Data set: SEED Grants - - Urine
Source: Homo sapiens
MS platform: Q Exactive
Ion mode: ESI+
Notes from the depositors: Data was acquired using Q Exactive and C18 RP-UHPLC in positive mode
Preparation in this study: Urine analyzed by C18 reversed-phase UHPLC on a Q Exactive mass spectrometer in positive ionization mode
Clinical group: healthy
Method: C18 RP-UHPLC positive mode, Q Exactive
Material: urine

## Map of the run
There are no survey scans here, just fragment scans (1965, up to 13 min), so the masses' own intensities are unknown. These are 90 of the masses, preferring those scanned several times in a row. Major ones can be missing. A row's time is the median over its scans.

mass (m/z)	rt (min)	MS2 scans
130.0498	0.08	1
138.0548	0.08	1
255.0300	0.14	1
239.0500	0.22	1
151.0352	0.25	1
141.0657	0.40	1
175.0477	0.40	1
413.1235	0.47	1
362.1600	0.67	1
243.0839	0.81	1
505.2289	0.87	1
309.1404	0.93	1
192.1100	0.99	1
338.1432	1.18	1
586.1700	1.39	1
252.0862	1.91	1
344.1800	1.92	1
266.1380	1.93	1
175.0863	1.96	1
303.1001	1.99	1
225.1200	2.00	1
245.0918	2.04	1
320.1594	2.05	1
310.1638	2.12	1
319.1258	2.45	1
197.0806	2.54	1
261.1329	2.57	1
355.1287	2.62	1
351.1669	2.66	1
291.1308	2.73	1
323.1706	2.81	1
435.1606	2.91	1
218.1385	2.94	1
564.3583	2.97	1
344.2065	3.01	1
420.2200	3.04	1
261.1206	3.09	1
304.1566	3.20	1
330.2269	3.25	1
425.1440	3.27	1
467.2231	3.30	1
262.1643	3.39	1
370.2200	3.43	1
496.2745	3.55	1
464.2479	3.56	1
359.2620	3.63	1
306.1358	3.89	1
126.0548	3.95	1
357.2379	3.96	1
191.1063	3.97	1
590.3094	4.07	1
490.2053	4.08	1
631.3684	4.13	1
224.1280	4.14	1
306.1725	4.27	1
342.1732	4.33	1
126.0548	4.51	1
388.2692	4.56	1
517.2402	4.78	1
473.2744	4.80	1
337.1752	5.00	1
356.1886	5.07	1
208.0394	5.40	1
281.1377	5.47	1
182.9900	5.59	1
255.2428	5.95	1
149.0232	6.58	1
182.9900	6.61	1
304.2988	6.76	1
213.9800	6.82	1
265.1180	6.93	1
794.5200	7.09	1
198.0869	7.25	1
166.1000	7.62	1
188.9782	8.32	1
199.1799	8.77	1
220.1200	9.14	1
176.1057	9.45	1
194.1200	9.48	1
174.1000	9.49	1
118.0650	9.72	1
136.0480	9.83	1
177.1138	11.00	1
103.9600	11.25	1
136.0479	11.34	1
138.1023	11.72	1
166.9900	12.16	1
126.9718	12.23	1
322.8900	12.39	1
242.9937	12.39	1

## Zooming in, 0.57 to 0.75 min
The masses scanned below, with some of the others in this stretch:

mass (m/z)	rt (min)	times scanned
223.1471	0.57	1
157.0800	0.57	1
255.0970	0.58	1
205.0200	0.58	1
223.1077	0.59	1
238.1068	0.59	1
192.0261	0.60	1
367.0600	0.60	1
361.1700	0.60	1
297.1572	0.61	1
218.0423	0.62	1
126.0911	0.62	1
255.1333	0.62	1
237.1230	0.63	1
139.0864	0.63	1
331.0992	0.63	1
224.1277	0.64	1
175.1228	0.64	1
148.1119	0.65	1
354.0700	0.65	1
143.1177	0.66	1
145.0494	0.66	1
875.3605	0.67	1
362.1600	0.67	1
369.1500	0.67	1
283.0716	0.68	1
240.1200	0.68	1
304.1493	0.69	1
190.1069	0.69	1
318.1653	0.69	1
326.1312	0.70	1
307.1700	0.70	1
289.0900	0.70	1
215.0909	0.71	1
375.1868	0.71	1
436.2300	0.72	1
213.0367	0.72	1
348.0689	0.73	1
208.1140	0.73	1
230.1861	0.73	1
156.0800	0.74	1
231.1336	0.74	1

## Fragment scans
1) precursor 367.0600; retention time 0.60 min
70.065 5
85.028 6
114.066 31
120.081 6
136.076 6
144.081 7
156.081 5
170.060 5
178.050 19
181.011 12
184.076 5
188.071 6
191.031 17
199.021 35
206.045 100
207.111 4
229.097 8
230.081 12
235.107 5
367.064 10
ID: By mass alone: 144.081 C10H10N+, 136.076 C8H10NO+, 120.081 C8H10N+, 114.066 C4H8N3O+, 85.028 C4H5O2+. Candidate ion formulas, none certain: C12H17N4NaO4PS+, score 0.08.

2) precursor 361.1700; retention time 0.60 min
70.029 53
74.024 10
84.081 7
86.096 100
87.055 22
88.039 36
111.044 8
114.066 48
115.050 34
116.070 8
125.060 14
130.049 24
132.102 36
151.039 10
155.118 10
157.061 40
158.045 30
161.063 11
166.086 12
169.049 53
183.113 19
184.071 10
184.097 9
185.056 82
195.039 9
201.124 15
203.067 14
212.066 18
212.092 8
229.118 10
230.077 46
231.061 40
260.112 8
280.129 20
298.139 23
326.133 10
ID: Ion C14H25N4O7+, likely [M+H]+ of C14H24N4O7; structure open.

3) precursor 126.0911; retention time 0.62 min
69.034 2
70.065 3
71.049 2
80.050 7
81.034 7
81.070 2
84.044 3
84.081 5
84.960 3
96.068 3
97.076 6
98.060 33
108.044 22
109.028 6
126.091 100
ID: The ion is C7H12NO+.

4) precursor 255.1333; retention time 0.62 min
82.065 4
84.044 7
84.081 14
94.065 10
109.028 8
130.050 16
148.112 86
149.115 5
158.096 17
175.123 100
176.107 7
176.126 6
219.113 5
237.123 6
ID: Tentatively pyrraline, NC(CCCCn1c(C=O)ccc1CO)C(=O)O (C12H18N2O4, [M+H]+). Class: Carboxylic acids and derivatives.
Possible structures for C12H18N2O4 [M+H]+ (probability): 0.69 pyrraline, NC(CCCCn1c(C=O)ccc1CO)C(=O)O; 0.04 NC(CCCCc1cc(CO)[nH]c1C=O)C(=O)O; 0.27 not listed

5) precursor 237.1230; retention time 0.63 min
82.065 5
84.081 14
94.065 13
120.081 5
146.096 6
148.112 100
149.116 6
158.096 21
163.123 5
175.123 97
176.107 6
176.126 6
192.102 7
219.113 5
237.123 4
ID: Elutes with scan 4, and the two masses fit one molecule, C12H18N2O4, as [M+H]+ there and [M+H-H2O]+ here. That would make the ion C12H17N2O3+.
Possible structures for C12H18N2O4 [M+H-H2O]+ (probability): 0.25 pyrraline, NC(CCCCn1c(C=O)ccc1CO)C(=O)O; 0.75 not listed

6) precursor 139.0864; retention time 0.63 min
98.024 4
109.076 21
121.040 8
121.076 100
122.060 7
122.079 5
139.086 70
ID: Ion C7H11N2O+, likely [M+H]+ of C7H10N2O; structure open.

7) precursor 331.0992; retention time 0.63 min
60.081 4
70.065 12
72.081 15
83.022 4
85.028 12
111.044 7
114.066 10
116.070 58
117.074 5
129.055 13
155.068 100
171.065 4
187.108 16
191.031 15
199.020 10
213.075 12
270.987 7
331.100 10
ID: Precursor loses C6H8O6 to 155.068. By mass alone: 129.055 C6H9O3+, 116.070 C5H10NO2+, 85.028 C4H5O2+, 72.081 C4H10N+, 70.065 C4H8N+. Candidate ion formulas, none certain: C10H15N6O7+, score 0.38.

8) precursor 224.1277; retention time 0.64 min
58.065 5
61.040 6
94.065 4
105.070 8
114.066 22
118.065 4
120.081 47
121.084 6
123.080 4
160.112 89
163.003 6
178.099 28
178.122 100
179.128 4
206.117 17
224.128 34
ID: The ion is C12H18NO3+. Class: Carboxylic acids and derivatives.

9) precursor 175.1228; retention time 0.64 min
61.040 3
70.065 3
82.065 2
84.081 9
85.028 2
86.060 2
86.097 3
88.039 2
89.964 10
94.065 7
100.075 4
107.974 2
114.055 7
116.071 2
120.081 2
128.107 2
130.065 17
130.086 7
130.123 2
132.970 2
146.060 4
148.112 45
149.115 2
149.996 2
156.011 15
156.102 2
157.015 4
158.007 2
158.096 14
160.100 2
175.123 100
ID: The ion is C11H15N2+. Possibly formed in the source.

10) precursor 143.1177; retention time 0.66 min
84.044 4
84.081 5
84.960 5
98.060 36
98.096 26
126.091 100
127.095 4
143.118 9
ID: The ion is C7H15N2O+.

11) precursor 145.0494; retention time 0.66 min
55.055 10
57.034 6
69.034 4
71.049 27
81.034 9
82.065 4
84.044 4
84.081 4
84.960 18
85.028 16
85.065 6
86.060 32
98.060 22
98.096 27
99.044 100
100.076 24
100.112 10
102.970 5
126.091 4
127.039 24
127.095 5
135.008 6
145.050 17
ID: The ion is C6H9O4+.

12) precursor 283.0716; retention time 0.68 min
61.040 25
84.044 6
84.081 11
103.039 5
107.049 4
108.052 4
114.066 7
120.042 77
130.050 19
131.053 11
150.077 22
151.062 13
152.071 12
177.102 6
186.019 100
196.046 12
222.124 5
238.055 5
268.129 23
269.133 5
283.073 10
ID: Ion C10H16N2NaO4S+, likely [M+Na]+ of C10H16N2O4S; structure open. Class: Carboxylic acids and derivatives. Another ion of the same compound would help confirm this.

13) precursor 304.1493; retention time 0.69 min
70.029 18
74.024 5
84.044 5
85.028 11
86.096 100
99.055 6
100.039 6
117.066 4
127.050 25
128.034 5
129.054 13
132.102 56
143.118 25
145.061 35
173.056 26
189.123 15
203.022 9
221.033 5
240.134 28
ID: Ion C12H22N3O6+, likely [M+H]+ of C12H21N3O6; structure open. Class: Polypeptides.
Possible structures for C12H21N3O6 [M+H]+ (probability): 0.16 Asp-Gly-Leu, CC(C)CC(NC(=O)CNC(=O)C(N)CC(=O)O)C(=O)O; 0.09 Asp-Gly-Ile, CCC(C)C(NC(=O)CNC(=O)C(N)CC(=O)O)C(=O)O; 0.75 not listed

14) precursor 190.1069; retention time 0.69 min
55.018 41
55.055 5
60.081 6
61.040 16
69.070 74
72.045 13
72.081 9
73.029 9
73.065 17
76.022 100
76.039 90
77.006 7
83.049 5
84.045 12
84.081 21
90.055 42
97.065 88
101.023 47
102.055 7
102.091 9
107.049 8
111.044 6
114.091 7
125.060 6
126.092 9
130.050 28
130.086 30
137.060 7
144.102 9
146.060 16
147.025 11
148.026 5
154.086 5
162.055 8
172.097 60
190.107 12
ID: Precursor loses H2O to 172.097, C2H4O2 to 130.086. The ion is C8H16NO4+. Class: Carboxylic acids and derivatives.

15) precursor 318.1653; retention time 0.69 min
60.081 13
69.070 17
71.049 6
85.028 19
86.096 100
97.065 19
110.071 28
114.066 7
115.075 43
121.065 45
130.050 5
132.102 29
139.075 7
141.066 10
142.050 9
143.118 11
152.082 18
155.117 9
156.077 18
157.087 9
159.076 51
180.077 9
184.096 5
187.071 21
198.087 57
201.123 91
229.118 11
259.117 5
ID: Ion C13H24N3O6+, likely [M+H]+ of C13H23N3O6; structure open.

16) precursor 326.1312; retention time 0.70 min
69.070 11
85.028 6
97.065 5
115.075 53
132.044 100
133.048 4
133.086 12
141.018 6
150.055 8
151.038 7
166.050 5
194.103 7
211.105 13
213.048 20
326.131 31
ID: Appears at about the same time as scan 13, and together they fit one molecule, C12H21N3O6, as [M+H]+ there and [M+Na]+ here. That would make the ion C12H21N3NaO6+.

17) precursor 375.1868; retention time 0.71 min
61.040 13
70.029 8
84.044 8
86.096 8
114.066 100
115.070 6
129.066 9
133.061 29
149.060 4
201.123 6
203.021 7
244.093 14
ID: Ion C15H27N4O7+, likely [M+H]+ of C15H26N4O7; structure open.

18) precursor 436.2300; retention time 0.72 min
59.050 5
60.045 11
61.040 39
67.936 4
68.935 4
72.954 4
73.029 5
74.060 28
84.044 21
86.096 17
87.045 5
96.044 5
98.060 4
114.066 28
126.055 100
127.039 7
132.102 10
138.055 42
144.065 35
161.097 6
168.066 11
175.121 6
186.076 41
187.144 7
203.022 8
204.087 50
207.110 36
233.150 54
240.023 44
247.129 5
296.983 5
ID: Ion C18H34N3O9+, likely [M+H]+ of C18H33N3O9; structure open. Class: Organooxygen compounds.
Possible structures for C18H33N3O9 [M+H]+ (probability): 0.10 CC(=O)NC1C(OC(C)C(N)C(=O)NC(CC(C)C)C(=O)O)OC(CO)C(O)C1O (in silico); 0.06 CCC(C)C(NC(=O)C(N)C(C)OC1OC(CO)C(O)C(O)C1NC(C)=O)C(=O)O (in silico); 0.84 not listed

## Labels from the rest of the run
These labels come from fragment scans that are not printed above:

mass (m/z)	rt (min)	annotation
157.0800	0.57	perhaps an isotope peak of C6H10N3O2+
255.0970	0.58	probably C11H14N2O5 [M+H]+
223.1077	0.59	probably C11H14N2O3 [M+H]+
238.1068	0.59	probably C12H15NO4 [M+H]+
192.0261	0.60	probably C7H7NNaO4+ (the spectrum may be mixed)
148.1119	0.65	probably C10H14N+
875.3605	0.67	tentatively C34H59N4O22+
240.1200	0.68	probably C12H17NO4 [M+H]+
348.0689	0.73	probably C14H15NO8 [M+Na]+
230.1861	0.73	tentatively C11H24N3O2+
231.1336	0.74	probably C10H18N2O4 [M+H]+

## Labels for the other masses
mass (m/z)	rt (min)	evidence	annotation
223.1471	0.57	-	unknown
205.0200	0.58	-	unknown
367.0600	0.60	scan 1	unknown
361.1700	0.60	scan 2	probably C14H24N4O7 [M+H]+
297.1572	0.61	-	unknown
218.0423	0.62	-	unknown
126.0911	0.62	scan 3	C7H12NO+
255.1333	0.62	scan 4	tentatively pyrraline, C12H18N2O4 [M+H]+
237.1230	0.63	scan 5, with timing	probably [M+H-H2O]+ of the molecule that gives 255.1333 (tentatively pyrraline)
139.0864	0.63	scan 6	probably C7H10N2O [M+H]+
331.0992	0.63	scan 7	unknown
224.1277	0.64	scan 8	C12H18NO3+
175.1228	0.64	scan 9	C11H15N2+
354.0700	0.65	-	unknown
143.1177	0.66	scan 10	C7H15N2O+
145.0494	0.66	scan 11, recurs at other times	C6H9O4+ (perhaps background, or a peak's tail)
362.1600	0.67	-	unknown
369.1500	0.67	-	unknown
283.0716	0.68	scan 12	probably C10H16N2O4S [M+Na]+
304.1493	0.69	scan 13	probably C12H21N3O6 [M+H]+
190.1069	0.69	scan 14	C8H16NO4+
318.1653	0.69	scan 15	probably C13H23N3O6 [M+H]+
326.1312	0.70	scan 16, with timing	probably [M+Na]+ of the molecule that gives 304.1493 (C12H21N3O6)
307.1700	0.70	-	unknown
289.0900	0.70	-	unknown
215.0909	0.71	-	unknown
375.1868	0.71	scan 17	probably C15H26N4O7 [M+H]+
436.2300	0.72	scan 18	probably C18H33N3O9 [M+H]+
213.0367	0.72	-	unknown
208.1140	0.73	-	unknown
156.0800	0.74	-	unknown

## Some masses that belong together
- At 0.62 min, 2 masses probably come from one molecule, tentatively pyrraline (C12H18N2O4): 255.1333 [M+H]+ and 237.1230 [M+H-H2O]+.
- At 0.69 min, 2 masses probably come from one molecule, C12H21N3O6: 304.1493 [M+H]+ and 326.1312 [M+Na]+.